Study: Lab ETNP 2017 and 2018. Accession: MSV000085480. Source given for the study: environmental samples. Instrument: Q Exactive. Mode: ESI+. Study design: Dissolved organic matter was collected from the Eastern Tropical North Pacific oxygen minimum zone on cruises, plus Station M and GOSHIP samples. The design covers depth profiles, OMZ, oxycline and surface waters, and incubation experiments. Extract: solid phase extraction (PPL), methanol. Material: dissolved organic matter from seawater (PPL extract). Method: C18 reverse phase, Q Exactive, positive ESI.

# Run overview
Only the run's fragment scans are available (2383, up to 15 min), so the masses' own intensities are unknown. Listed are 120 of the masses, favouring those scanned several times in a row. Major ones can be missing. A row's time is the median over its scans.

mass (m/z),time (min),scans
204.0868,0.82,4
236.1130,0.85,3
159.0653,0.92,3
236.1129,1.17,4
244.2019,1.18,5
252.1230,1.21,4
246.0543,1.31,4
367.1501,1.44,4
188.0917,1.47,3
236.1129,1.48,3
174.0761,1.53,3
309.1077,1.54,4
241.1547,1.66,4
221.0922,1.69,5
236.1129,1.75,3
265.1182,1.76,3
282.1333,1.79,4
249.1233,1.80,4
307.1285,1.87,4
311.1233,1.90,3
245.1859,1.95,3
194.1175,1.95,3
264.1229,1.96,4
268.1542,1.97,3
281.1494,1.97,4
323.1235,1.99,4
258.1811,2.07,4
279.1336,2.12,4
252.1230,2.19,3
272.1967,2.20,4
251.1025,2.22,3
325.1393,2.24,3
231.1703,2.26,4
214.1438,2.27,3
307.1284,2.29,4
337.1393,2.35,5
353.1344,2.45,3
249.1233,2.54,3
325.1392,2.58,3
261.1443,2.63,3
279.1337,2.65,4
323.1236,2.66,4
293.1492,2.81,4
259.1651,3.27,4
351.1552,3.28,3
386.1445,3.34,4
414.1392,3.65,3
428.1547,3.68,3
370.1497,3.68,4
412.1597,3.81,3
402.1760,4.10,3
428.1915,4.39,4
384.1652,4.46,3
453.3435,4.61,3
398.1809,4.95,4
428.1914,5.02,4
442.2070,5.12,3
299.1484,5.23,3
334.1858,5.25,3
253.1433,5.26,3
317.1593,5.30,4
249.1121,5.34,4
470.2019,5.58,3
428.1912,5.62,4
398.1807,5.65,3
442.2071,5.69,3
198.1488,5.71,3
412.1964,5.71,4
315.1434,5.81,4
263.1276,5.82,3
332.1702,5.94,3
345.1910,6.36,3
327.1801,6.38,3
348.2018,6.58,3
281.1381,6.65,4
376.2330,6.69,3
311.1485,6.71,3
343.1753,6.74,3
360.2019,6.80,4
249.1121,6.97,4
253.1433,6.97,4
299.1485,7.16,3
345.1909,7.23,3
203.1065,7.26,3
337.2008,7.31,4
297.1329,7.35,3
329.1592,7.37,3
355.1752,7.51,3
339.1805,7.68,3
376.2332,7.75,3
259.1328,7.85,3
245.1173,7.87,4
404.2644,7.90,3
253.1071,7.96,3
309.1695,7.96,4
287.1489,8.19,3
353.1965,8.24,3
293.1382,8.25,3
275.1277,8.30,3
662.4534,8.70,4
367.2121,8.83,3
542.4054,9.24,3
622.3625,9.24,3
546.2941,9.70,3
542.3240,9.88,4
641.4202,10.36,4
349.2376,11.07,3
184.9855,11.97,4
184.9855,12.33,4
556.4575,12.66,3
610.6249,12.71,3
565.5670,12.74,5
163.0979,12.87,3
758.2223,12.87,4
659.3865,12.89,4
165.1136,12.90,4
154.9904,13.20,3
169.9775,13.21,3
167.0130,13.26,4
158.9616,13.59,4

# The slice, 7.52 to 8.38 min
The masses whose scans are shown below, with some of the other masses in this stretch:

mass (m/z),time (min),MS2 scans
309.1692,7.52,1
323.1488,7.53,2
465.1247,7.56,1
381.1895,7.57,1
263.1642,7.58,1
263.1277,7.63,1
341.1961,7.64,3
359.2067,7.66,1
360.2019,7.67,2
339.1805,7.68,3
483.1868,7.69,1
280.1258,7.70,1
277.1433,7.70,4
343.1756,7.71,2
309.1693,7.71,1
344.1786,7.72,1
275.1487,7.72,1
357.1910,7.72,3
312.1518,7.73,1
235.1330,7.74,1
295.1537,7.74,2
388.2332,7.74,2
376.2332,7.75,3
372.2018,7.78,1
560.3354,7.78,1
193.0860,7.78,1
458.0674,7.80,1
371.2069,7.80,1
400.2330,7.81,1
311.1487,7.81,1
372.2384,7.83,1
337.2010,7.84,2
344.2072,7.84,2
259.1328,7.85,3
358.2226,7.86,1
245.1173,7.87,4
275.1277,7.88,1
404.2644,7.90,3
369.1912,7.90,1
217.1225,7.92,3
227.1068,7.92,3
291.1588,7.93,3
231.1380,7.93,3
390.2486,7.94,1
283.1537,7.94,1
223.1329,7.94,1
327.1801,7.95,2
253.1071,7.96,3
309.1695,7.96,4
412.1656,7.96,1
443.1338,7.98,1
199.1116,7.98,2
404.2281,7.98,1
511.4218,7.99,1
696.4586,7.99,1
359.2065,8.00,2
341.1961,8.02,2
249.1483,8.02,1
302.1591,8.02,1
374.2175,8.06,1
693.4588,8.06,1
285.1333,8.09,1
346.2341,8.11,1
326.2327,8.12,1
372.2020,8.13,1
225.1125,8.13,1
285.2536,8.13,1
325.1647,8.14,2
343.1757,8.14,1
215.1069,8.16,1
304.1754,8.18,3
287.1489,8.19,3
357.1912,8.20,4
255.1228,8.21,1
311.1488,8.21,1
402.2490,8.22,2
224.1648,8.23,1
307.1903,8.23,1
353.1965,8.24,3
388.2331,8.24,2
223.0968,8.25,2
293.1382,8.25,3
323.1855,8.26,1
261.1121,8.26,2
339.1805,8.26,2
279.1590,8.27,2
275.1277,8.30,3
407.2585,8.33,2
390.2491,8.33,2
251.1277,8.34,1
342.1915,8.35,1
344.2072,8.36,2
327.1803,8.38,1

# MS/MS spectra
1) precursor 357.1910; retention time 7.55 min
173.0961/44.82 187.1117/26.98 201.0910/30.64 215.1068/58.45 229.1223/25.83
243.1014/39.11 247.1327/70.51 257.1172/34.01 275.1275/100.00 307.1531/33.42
Likely formula C18H28O7 ([M+H]+, ion C18H29O7+). Confidence 0.86.
Assigned peaks: 307.1531 C17H23O5+; 275.1275 C16H19O4+; 257.1172 C16H17O3+; 247.1327 C15H19O3+; 243.1014 C15H15O3+; 229.1223 C15H17O2+; 187.1117 C13H15O+; 173.0961 C12H13O+

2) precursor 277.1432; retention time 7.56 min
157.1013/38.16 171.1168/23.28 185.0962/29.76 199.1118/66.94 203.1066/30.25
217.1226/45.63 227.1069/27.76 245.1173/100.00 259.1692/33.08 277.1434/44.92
Ion formula C16H21O4+; adduct and structure open. Confidence 1.00.
Assigned peaks: 277.1434 C16H21O4+ precursor; 245.1173 C15H17O3+ loss of CH4O; 227.1069 C15H15O2+; 217.1226 C14H17O2+ loss of C2H4O2; 203.1066 C13H15O2+ loss of C3H6O2; 199.1118 C14H15O+ loss of C2H6O3; 185.0962 C13H13O+ loss of C3H8O3; 171.1168 C13H15+; 157.1013 C12H13+

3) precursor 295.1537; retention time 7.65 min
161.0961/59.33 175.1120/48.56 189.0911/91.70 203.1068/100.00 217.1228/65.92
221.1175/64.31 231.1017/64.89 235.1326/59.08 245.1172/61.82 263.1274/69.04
Ion formula C16H23O5+; adduct and structure open. Confidence 1.00.
Assigned peaks: 263.1274 C15H19O4+ loss of CH4O; 245.1172 C15H17O3+; 235.1326 C14H19O3+ loss of C2H4O2; 231.1017 C14H15O3+; 221.1175 C13H17O3+ loss of C3H6O2; 217.1228 C14H17O2+ loss of C2H6O3; 203.1068 C13H15O2+ loss of C3H8O3; 189.0911 C12H13O2+; 175.1120 C12H15O+; 161.0961 C11H13O+

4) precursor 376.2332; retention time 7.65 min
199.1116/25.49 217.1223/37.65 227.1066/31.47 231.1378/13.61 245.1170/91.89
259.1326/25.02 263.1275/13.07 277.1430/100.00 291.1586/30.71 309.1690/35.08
Likely formula C18H30O7 ([M+NH4]+, ion C18H34NO7+). Confidence 0.97.
Assigned peaks: 309.1690 C17H25O5+; 291.1586 C17H23O4+; 277.1430 C16H21O4+; 263.1275 C15H19O4+; 259.1326 C16H19O3+; 245.1170 C15H17O3+; 231.1378 C15H19O2+; 199.1116 C14H15O+

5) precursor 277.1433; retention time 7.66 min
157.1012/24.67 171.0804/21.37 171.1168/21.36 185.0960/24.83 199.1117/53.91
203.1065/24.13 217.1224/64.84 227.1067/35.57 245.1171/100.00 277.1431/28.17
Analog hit: Psilostachyin B | C=C1C(=O)OC2C1CCC(C)=C1CCC(=O)OC12C | [M+H]+ | delta +14.0157 | +CH2. So [M+H]+ of C16H20O4. The formula is firmer than the structure.
Assigned peaks: 277.1431 C16H21O4+ precursor; 245.1171 C15H17O3+ loss of CH4O; 227.1067 C15H15O2+; 217.1224 C14H17O2+ loss of C2H4O2; 203.1065 C13H15O2+ loss of C3H6O2; 199.1117 C14H15O+ loss of C2H6O3; 185.0960 C13H13O+ loss of C3H8O3; 171.1168 C13H15+; 157.1012 C12H13+

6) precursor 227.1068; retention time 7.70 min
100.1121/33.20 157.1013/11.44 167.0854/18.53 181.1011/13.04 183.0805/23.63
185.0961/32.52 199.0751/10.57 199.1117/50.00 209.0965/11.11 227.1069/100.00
Ion formula C15H15O2+; adduct and structure open. Confidence 1.00.
Assigned peaks: 227.1069 C15H15O2+ precursor; 209.0965 C15H13O+ loss of H2O; 199.1117 C14H15O+ loss of CO; 199.0751 C13H11O2+ loss of C2H4; 185.0961 C13H13O+ loss of C2H2O; 183.0805 C13H11O+ loss of C2H4O; 181.1011 C14H13+ loss of CH2O2; 167.0854 C13H11+ loss of C2H4O2; 157.1013 C12H13+ loss of C3H2O2

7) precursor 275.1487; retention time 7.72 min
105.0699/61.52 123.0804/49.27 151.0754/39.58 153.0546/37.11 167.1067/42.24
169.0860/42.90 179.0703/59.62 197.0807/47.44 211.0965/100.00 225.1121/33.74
Likely formula C13H22O6 ([M+H]+, ion C13H23O6+). Confidence 0.98.
Assigned peaks: 225.1121 C12H17O4+; 211.0965 C11H15O4+; 197.0807 C10H13O4+; 179.0703 C10H11O3+; 169.0860 C9H13O3+; 167.1067 C10H15O2+; 151.0754 C9H11O2+; 123.0804 C8H11O+; 105.0699 C8H9+

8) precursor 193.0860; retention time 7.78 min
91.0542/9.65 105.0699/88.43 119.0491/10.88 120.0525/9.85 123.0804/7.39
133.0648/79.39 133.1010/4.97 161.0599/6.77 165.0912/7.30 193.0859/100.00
Ion formula C11H13O3+; adduct and structure open. Confidence 0.99.
Assigned peaks: 193.0859 C11H13O3+ precursor; 165.0912 C10H13O2+ loss of CO; 161.0599 C10H9O2+ loss of CH4O; 133.0648 C9H9O+ loss of C2H4O2; 123.0804 C8H11O+ loss of C3H2O2; 119.0491 C8H7O+ loss of C3H6O2; 105.0699 C8H9+ loss of C3H4O3; 91.0542 C7H7+

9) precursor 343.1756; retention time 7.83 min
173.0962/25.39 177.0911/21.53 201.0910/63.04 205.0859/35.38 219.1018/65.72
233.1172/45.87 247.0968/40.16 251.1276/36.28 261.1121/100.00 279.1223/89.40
Likely formula C17H26O7 ([M+H]+, ion C17H27O7+). Confidence 0.87.
Assigned peaks: 279.1223 C15H19O5+; 261.1121 C15H17O4+; 251.1276 C14H19O4+ loss of C3H8O3; 247.0968 C14H15O4+; 233.1172 C14H17O3+; 177.0911 C11H13O2+; 173.0962 C12H13O+

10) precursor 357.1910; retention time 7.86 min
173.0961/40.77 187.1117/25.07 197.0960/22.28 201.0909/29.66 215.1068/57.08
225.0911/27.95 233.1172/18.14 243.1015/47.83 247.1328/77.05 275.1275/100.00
Likely formula C18H28O7 ([M+H]+, ion C18H29O7+). Confidence 0.88.
Assigned peaks: 275.1275 C16H19O4+; 247.1328 C15H19O3+; 243.1015 C15H15O3+; 225.0911 C15H13O2+; 187.1117 C13H15O+; 173.0961 C12H13O+

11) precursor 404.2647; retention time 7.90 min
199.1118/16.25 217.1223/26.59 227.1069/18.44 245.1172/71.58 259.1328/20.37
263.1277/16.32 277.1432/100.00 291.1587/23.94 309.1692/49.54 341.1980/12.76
Likely formula C20H34O7 ([M+NH4]+, ion C20H38NO7+). Some main peaks are unassigned, so the spectrum may be mixed.

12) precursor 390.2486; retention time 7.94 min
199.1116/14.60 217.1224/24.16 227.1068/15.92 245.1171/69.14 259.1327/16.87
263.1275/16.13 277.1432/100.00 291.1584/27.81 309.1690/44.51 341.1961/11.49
Likely formula C19H32O7 ([M+NH4]+, ion C19H36NO7+). Confidence 0.97.
Assigned peaks: 341.1961 C18H29O6+; 309.1690 C17H25O5+; 291.1584 C17H23O4+; 277.1432 C16H21O4+; 259.1327 C16H19O3+; 199.1116 C14H15O+

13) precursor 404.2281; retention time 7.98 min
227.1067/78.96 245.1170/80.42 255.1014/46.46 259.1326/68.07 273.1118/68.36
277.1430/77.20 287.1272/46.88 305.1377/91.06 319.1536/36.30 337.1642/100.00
Likely formula C19H30O8 ([M+NH4]+, ion C19H34NO8+). Confidence 0.99.
Assigned peaks: 337.1642 C18H25O6+; 319.1536 C18H23O5+; 305.1377 C17H21O5+; 287.1272 C17H19O4+; 277.1430 C16H21O4+; 273.1118 C16H17O4+; 259.1326 C16H19O3+

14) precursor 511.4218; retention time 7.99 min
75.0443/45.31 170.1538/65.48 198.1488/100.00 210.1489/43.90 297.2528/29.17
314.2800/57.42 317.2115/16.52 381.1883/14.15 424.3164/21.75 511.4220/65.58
Likely formula C28H54N4O4 ([M+H]+, ion C28H55N4O4+). Confidence 0.92.
Candidates for C28H54N4O4 [M+H]+, with the chance of each: CCCCCNC(=O)CCCCC(=O)NCCCCCCNC(=O)CCCCC(=O)NCCCCC (in silico) (0.17); none of these (0.83)
Assigned peaks: 511.4220 C28H55N4O4+ precursor; 424.3164 C23H42N3O4+ loss of C5H13N; 314.2800 C17H36N3O2+; 297.2528 C17H33N2O2+; 210.1489 C12H20NO2+; 198.1488 C11H20NO2+; 170.1538 C10H20NO+; 75.0443 C3H7O2+

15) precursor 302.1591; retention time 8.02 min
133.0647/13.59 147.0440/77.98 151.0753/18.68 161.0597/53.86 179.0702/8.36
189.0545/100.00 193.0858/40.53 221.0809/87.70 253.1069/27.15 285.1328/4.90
Likely formula C14H20O6 ([M+NH4]+, ion C14H24NO6+). Confidence 0.99.
Assigned peaks: 285.1328 C14H21O6+ loss of NH3; 253.1069 C13H17O5+; 221.0809 C12H13O4+; 193.0858 C11H13O3+; 189.0545 C11H9O3+; 161.0597 C10H9O2+; 151.0753 C9H11O2+; 147.0440 C9H7O2+; 133.0647 C9H9O+

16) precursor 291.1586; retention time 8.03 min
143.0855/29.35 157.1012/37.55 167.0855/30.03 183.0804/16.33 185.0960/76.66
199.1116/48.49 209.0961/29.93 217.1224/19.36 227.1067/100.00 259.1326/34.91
Ion formula C17H23O4+; adduct and structure open. Confidence 1.00.
Assigned peaks: 259.1326 C16H19O3+ loss of CH4O; 227.1067 C15H15O2+; 217.1224 C14H17O2+ loss of C3H6O2; 209.0961 C15H13O+; 199.1116 C14H15O+ loss of C3H8O3; 185.0960 C13H13O+; 157.1012 C12H13+; 143.0855 C11H11+

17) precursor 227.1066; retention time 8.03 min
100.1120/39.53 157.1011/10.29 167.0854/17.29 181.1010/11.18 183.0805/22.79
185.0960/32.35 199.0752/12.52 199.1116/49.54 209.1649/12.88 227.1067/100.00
Ion formula C15H15O2+; adduct and structure open. Confidence 1.00.
Assigned peaks: 227.1067 C15H15O2+ precursor; 199.1116 C14H15O+ loss of CO; 199.0752 C13H11O2+ loss of C2H4; 185.0960 C13H13O+ loss of C2H2O; 183.0805 C13H11O+ loss of C2H4O; 181.1010 C14H13+ loss of CH2O2; 167.0854 C13H11+ loss of C2H4O2; 157.1011 C12H13+ loss of C3H2O2

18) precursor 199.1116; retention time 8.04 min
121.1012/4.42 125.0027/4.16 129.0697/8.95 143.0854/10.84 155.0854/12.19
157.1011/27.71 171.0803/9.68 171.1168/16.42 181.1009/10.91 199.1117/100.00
Ion formula C14H15O+; adduct and structure open. Confidence 1.00.
Assigned peaks: 199.1117 C14H15O+ precursor; 181.1009 C14H13+ loss of H2O; 171.1168 C13H15+ loss of CO; 171.0803 C12H11O+ loss of C2H4; 157.1011 C12H13+ loss of C2H2O; 155.0854 C12H11+ loss of C2H4O; 143.0854 C11H11+ loss of C3H4O; 129.0697 C10H9+ loss of C4H6O

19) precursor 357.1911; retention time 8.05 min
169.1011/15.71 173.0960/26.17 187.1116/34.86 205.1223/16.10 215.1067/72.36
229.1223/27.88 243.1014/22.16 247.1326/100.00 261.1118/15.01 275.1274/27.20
Likely formula C18H28O7 ([M+H]+, ion C18H29O7+). Confidence 0.85.
Assigned peaks: 275.1274 C16H19O4+; 261.1118 C15H17O4+; 247.1326 C15H19O3+; 243.1014 C15H15O3+; 229.1223 C15H17O2+; 205.1223 C13H17O2+; 187.1116 C13H15O+; 173.0960 C12H13O+; 169.1011 C13H13+

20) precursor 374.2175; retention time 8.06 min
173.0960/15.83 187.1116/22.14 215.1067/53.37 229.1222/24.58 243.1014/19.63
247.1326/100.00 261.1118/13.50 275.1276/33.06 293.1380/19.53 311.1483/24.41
Likely formula C18H28O7 ([M+NH4]+, ion C18H32NO7+). Confidence 0.97.
Assigned peaks: 311.1483 C16H23O6+; 293.1380 C16H21O5+; 275.1276 C16H19O4+; 261.1118 C15H17O4+; 247.1326 C15H19O3+; 243.1014 C15H15O3+; 229.1222 C15H17O2+; 187.1116 C13H15O+; 173.0960 C12H13O+

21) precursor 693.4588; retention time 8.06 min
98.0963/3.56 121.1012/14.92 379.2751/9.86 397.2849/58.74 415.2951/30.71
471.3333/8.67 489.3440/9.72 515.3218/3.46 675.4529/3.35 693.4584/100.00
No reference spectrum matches. No formula scored well. Small ions: 121.1012 C9H13+, 98.0963 C6H12N+.

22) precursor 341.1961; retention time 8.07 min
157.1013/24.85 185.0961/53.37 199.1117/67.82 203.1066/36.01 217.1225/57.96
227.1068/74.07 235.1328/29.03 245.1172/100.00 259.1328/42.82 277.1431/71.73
Likely formula C18H28O6 ([M+H]+, ion C18H29O6+). Confidence 0.98.
Assigned peaks: 277.1431 C16H21O4+; 259.1328 C16H19O3+; 245.1172 C15H17O3+; 235.1328 C14H19O3+; 227.1068 C15H15O2+; 185.0961 C13H13O+; 157.1013 C12H13+

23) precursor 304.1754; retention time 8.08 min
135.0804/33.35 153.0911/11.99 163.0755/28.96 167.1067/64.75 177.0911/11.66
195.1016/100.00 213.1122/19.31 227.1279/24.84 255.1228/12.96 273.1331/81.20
Likely formula C14H22O6 ([M+NH4]+, ion C14H26NO6+). Confidence 1.00.
Assigned peaks: 273.1331 C13H21O6+ loss of CH5N; 255.1228 C13H19O5+; 227.1279 C12H19O4+ loss of C2H7NO2; 213.1122 C11H17O4+ loss of C3H9NO2; 195.1016 C11H15O3+; 177.0911 C11H13O2+; 167.1067 C10H15O2+; 163.0755 C10H11O2+; 153.0911 C9H13O2+; 135.0804 C9H11O+

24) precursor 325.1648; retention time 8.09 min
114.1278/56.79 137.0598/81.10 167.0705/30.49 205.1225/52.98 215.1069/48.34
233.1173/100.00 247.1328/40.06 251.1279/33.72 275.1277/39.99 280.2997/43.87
Likely formula C17H24O6 ([M+H]+, ion C17H25O6+). Confidence 0.84.
Assigned peaks: 275.1277 C16H19O4+; 251.1279 C14H19O4+ loss of C3H6O2; 247.1328 C15H19O3+ loss of C2H6O3; 233.1173 C14H17O3+ loss of C3H8O3; 215.1069 C14H15O2+; 205.1225 C13H17O2+; 167.0705 C9H11O3+; 137.0598 C8H9O2+

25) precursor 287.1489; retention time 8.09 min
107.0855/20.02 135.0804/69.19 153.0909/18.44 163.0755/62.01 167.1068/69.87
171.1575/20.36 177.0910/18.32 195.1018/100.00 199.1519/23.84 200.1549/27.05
Comes out with scan 23, and together they fit one molecule, C14H22O6, as [M+NH4]+ there and [M+H]+ here. So this ion is probably C14H23O6+.
Assigned peaks: 195.1018 C11H15O3+ loss of C3H8O3; 177.0910 C11H13O2+; 167.1068 C10H15O2+; 153.0909 C9H13O2+; 135.0804 C9H11O+; 107.0855 C8H11+

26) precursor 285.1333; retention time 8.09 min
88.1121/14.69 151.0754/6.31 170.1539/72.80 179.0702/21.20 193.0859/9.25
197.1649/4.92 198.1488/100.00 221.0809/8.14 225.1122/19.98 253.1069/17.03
Likely formula C14H20O6 ([M+H]+, ion C14H21O6+). Some main peaks are unassigned, so the spectrum may be mixed.

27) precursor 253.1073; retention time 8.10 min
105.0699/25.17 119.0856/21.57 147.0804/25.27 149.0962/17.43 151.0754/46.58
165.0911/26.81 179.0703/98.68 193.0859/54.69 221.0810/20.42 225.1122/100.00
Ion formula C13H17O5+; adduct and structure open. Confidence 1.00.
Assigned peaks: 225.1122 C12H17O4+ loss of CO; 221.0810 C12H13O4+ loss of CH4O; 193.0859 C11H13O3+ loss of C2H4O2; 179.0703 C10H11O3+ loss of C3H6O2; 165.0911 C10H13O2+ loss of C3H4O3; 151.0754 C9H11O2+; 149.0962 C10H13O+; 147.0804 C10H11O+; 119.0856 C9H11+; 105.0699 C8H9+

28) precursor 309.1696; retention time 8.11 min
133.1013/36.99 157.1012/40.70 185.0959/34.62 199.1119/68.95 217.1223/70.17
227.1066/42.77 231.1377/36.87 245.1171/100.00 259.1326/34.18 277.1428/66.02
Ion formula C17H25O5+; adduct and structure open. Confidence 1.00.
Assigned peaks: 277.1428 C16H21O4+ loss of CH4O; 259.1326 C16H19O3+; 245.1171 C15H17O3+; 231.1377 C15H19O2+ loss of C2H6O3; 227.1066 C15H15O2+; 217.1223 C14H17O2+ loss of C3H8O3; 199.1119 C14H15O+; 157.1012 C12H13+; 133.1013 C10H13+

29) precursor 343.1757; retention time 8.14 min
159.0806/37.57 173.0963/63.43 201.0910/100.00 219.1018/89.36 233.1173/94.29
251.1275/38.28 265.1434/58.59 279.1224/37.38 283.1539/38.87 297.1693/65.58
Likely formula C17H26O7 ([M+H]+, ion C17H27O7+). Confidence 0.82.
Assigned peaks: 297.1693 C16H25O5+ loss of CH2O2; 283.1539 C15H23O5+ loss of C2H4O2; 279.1224 C15H19O5+; 265.1434 C15H21O4+ loss of C2H6O3; 251.1275 C14H19O4+ loss of C3H8O3; 233.1173 C14H17O3+; 173.0963 C12H13O+; 159.0806 C11H11O+

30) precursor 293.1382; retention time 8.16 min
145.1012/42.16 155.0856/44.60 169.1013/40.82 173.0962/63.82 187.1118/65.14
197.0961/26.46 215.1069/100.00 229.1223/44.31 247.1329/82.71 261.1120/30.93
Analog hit: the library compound | COC(=O)C1=CC(O)C23OOC1CC2(C)CCC3C(C)C | [M+H]+ | delta -4.0313 | -H4. Ion C16H21O5+, neutral C16H20O5. The link is tentative.
Assigned peaks: 261.1120 C15H17O4+ loss of CH4O; 247.1329 C15H19O3+ loss of CH2O2; 229.1223 C15H17O2+ loss of CH2O2 + H2O; 215.1069 C14H15O2+ loss of C2H6O3; 197.0961 C14H13O+; 187.1118 C13H15O+; 173.0962 C12H13O+; 169.1013 C13H13+; 155.0856 C12H11+; 145.1012 C11H13+

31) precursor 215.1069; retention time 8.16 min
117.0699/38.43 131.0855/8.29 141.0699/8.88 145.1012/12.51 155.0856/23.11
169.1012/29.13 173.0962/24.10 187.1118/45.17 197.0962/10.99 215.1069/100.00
Ion formula C14H15O2+; adduct and structure open. Confidence 1.00.
Assigned peaks: 215.1069 C14H15O2+ precursor; 197.0962 C14H13O+ loss of H2O; 187.1118 C13H15O+ loss of CO; 173.0962 C12H13O+ loss of C2H2O; 169.1012 C13H13+ loss of CH2O2; 155.0856 C12H11+ loss of C2H4O2; 145.1012 C11H13+ loss of C3H2O2; 141.0699 C11H9+ loss of C3H6O2; 131.0855 C10H11+ loss of C4H4O2; 117.0699 C9H9+ loss of C5H6O2

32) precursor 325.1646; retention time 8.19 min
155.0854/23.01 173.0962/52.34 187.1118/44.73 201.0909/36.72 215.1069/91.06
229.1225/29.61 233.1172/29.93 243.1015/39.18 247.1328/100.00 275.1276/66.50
Ion formula C17H25O6+; adduct and structure open. Confidence 1.00.
Assigned peaks: 275.1276 C16H19O4+; 247.1328 C15H19O3+ loss of C2H6O3; 243.1015 C15H15O3+; 233.1172 C14H17O3+ loss of C3H8O3; 229.1225 C15H17O2+; 215.1069 C14H15O2+; 187.1118 C13H15O+; 173.0962 C12H13O+; 155.0854 C12H11+

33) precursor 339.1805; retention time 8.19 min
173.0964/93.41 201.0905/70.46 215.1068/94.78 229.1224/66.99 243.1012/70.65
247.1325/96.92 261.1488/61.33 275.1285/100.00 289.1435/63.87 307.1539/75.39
Likely formula C18H26O6 ([M+H]+, ion C18H27O6+). Confidence 0.87.
Assigned peaks: 307.1539 C17H23O5+ loss of CH4O; 289.1435 C17H21O4+; 275.1285 C16H19O4+; 261.1488 C16H21O3+ loss of C2H6O3; 247.1325 C15H19O3+ loss of C3H8O3; 243.1012 C15H15O3+; 229.1224 C15H17O2+; 173.0964 C12H13O+

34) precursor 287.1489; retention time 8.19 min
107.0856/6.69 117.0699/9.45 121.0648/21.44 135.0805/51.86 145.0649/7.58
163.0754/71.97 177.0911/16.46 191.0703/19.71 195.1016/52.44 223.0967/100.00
Elutes with scan 23, and the two masses fit one molecule, C14H22O6, as [M+NH4]+ there and [M+H]+ here. That would make the ion C14H23O6+.
Assigned peaks: 223.0967 C12H15O4+; 195.1016 C11H15O3+ loss of C3H8O3; 191.0703 C11H11O3+; 177.0911 C11H13O2+; 145.0649 C10H9O+; 135.0805 C9H11O+; 121.0648 C8H9O+; 117.0699 C9H9+; 107.0856 C8H11+

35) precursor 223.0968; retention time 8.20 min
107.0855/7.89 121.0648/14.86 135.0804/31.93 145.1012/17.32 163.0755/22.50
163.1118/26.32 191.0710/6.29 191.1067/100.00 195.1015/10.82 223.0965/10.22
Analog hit: 2-Methyl-3-methoxy-4-phenylbutyric acid | COC(Cc1ccccc1)C(C)C(=O)O | [M+H]+ | delta +13.9793 | +O -H2. That gives C12H14O4 ([M+H]+). The link is tentative.
Assigned peaks: 223.0965 C12H15O4+ precursor; 195.1015 C11H15O3+ loss of CO; 163.0755 C10H11O2+ loss of C2H4O2; 145.1012 C11H13+ loss of CH2O4; 135.0804 C9H11O+ loss of C3H4O3; 121.0648 C8H9O+; 107.0855 C8H11+

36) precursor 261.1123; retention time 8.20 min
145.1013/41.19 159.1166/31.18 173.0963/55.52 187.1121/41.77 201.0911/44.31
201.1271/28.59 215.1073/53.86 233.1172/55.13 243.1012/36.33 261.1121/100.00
Ion formula C15H17O4+; adduct and structure open. Confidence 1.00.
Assigned peaks: 261.1121 C15H17O4+ precursor; 243.1012 C15H15O3+ loss of H2O; 233.1172 C14H17O3+ loss of CO; 215.1073 C14H15O2+ loss of CH2O2; 201.0911 C13H13O2+ loss of C2H4O2; 187.1121 C13H15O+ loss of C2H2O3; 173.0963 C12H13O+ loss of C3H4O3; 159.1166 C12H15+; 145.1013 C11H13+

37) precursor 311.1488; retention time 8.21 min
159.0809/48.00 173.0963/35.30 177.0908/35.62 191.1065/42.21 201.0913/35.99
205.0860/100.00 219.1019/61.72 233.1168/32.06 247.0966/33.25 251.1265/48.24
Likely formula C16H22O6 ([M+H]+, ion C16H23O6+). Confidence 0.95.
Candidates for C16H22O6 [M+H]+, with the chance of each: COC(=O)CCc1oc(CCCC(C)=O)c(C)c1C(=O)OC (0.07); trimethyl 6,7-dimethylidenecyclooctane-1,1,4-tricarboxylate, C=C1CC(C(=O)OC)CCC(C(=O)OC)(C(=O)OC)CC1=C (0.03); none of these (0.90)
Assigned peaks: 247.0966 C14H15O4+; 233.1168 C14H17O3+ loss of C2H6O3; 219.1019 C13H15O3+ loss of C3H8O3; 205.0860 C12H13O3+; 201.0913 C13H13O2+; 191.1065 C12H15O2+; 177.0908 C11H13O2+; 173.0963 C12H13O+; 159.0809 C11H11O+

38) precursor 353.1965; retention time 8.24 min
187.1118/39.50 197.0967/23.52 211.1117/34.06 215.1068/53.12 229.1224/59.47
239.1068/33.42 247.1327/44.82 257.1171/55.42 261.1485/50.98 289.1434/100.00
Likely formula C19H28O6 ([M+H]+, ion C19H29O6+). Confidence 0.92.
Assigned peaks: 289.1434 C17H21O4+; 261.1485 C16H21O3+ loss of C3H8O3; 257.1171 C16H17O3+; 247.1327 C15H19O3+; 239.1068 C16H15O2+; 187.1118 C13H15O+

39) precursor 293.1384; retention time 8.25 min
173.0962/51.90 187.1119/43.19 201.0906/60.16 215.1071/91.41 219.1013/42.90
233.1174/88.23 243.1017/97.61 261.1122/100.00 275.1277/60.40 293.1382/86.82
Comes out with scan 37, and together they fit one molecule, C16H22O6, as [M+H]+ there and [M+H-H2O]+ here. That would make the ion C16H21O5+.
Assigned peaks: 293.1382 C16H21O5+ precursor; 275.1277 C16H19O4+ loss of H2O; 261.1122 C15H17O4+ loss of CH4O; 243.1017 C15H15O3+; 233.1174 C14H17O3+ loss of C2H4O2; 219.1013 C13H15O3+ loss of C3H6O2; 215.1071 C14H15O2+ loss of C2H6O3; 201.0906 C13H13O2+ loss of C3H8O3; 187.1119 C13H15O+; 173.0962 C12H13O+

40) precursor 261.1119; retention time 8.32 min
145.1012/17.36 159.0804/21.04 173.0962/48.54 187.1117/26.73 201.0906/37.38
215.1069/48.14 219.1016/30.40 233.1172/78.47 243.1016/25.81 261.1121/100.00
Ion formula C15H17O4+; adduct and structure open. Confidence 1.00.
Assigned peaks: 261.1121 C15H17O4+ precursor; 243.1016 C15H15O3+ loss of H2O; 233.1172 C14H17O3+ loss of CO; 219.1016 C13H15O3+ loss of C2H2O; 215.1069 C14H15O2+ loss of CH2O2; 201.0906 C13H13O2+ loss of C2H4O2; 187.1117 C13H15O+ loss of C2H2O3; 173.0962 C12H13O+ loss of C3H4O3; 159.0804 C11H11O+; 145.1012 C11H13+

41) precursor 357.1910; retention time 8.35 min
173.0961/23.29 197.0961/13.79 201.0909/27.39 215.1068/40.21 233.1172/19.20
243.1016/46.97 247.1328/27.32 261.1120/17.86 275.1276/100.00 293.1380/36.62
Likely formula C18H28O7 ([M+H]+, ion C18H29O7+). Confidence 0.88.
Assigned peaks: 293.1380 C16H21O5+; 275.1276 C16H19O4+; 261.1120 C15H17O4+; 247.1328 C15H19O3+; 243.1016 C15H15O3+; 173.0961 C12H13O+

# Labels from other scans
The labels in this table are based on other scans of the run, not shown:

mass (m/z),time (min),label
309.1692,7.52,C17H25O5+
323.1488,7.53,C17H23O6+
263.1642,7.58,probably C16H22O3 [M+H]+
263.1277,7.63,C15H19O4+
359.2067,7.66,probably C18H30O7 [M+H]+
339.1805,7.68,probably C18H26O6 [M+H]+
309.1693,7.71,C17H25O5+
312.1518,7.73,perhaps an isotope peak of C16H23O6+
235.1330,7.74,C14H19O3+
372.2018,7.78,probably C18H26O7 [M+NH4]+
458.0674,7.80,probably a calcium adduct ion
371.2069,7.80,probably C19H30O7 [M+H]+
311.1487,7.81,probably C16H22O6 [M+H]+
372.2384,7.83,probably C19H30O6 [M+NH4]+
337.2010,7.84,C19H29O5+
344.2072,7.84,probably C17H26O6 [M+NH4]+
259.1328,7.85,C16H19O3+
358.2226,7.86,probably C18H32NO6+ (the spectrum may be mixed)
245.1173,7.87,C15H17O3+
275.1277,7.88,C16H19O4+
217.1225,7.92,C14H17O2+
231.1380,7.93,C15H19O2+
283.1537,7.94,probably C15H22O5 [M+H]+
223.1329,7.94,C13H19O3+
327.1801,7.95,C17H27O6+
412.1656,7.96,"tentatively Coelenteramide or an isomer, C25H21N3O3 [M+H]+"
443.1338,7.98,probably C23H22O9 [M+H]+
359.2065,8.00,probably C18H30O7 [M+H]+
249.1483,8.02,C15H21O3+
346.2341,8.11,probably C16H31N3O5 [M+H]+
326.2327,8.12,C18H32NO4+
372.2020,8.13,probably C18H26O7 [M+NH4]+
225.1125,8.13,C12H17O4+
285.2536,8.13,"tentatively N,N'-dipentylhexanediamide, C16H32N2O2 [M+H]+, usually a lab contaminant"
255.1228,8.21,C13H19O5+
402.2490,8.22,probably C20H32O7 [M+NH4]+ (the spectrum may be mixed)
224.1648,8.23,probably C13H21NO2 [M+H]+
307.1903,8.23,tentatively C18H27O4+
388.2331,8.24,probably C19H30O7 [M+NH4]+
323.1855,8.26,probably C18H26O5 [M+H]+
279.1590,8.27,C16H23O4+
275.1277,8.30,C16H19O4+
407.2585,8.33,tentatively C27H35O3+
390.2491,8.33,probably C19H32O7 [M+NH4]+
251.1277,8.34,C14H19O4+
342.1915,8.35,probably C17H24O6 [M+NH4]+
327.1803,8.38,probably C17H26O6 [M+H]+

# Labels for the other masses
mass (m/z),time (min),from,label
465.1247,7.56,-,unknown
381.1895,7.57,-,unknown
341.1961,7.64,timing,probably [M+H-H2O]+ of the molecule that gives 359.2067 (C18H30O7)
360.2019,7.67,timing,probably [M+NH4]+ of the molecule that gives 343.1756 (C17H26O7)
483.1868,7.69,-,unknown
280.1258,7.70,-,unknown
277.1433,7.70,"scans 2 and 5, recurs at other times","probably C16H20O4 [M+H]+ (perhaps background, or a peak's tail)"
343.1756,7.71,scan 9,probably C17H26O7 [M+H]+
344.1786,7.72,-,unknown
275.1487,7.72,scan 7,probably C13H22O6 [M+H]+
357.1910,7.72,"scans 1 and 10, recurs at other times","probably C18H28O7 [M+H]+ (perhaps background, or a peak's tail)"
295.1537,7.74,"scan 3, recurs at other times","C16H23O5+ (perhaps background, or a peak's tail)"
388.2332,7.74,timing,probably [M+NH4]+ of the molecule that gives 371.2069 (C19H30O7)
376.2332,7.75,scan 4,probably C18H30O7 [M+NH4]+
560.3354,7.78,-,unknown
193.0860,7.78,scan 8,C11H13O3+
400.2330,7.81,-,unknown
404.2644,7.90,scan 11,probably C20H34O7 [M+NH4]+ (the spectrum may be mixed)
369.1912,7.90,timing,probably [M+H-H2O]+ of the molecule that gives 404.2281 (C19H30O8)
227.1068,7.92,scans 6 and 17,C15H15O2+
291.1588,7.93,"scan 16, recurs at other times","C17H23O4+ (perhaps background, or a peak's tail)"
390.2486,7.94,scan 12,probably C19H32O7 [M+NH4]+
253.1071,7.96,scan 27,C13H17O5+
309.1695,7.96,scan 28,C17H25O5+
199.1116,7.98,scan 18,C14H15O+
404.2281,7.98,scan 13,probably C19H30O8 [M+NH4]+
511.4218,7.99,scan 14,probably C28H54N4O4 [M+H]+
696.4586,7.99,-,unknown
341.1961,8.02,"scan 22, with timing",probably [M+H-H2O]+ of the molecule that gives 359.2065 (C18H30O7)
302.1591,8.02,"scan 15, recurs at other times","probably C14H20O6 [M+NH4]+ (perhaps background, or a peak's tail)"
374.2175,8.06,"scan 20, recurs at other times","probably C18H28O7 [M+NH4]+ (perhaps background, or a peak's tail)"
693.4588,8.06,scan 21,unknown
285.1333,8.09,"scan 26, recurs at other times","probably C14H20O6 [M+H]+ (the spectrum may be mixed) (perhaps background, or a peak's tail)"
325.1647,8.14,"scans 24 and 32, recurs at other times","probably C17H24O6 [M+H]+ (perhaps background, or a peak's tail)"
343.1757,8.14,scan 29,probably C17H26O7 [M+H]+
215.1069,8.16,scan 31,C14H15O2+
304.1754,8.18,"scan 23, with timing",probably [M+NH4]+ of the molecule that gives 287.1489 (C14H22O6)
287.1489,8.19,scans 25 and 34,probably C14H22O6 [M+H]+
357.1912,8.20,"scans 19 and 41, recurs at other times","probably C18H28O7 [M+H]+ (perhaps background, or a peak's tail)"
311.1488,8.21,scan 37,probably C16H22O6 [M+H]+
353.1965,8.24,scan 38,probably C19H28O6 [M+H]+
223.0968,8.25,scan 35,probably C12H14O4 [M+H]+
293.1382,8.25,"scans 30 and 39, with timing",probably [M+H-H2O]+ of the molecule that gives 311.1488 (C16H22O6)
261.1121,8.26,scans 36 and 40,C15H17O4+
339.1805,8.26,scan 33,probably C18H26O6 [M+H]+
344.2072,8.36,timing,probably [M+NH4]+ of the molecule that gives 327.1803 (C17H26O6)

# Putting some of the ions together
- At 7.66 min, 2 masses probably come from one molecule, C18H30O7: 359.2067 [M+H]+ and 341.1961 [M+H-H2O]+.
- At 7.71 min, 2 masses probably come from one molecule, C17H26O7: 343.1756 [M+H]+ and 360.2019 [M+NH4]+.
- At 7.80 min, 2 masses probably come from one molecule, C19H30O7: 371.2069 [M+H]+ and 388.2332 [M+NH4]+.
- At 7.98 min, 2 masses probably come from one molecule, C19H30O8: 404.2281 [M+NH4]+ and 369.1912 [M+H-H2O]+.
- At 8.00 min, 2 masses probably come from one molecule, C18H30O7: 359.2065 [M+H]+ and 341.1961 [M+H-H2O]+.
- At 8.19 min, 2 masses probably come from one molecule, C14H22O6: 287.1489 [M+H]+ and 304.1754 [M+NH4]+.
- At 8.21 min, 2 masses probably come from one molecule, C16H22O6: 311.1488 [M+H]+ and 293.1382 [M+H-H2O]+.
- At 8.38 min, 2 masses probably come from one molecule, C17H26O6: 327.1803 [M+H]+ and 344.2072 [M+NH4]+.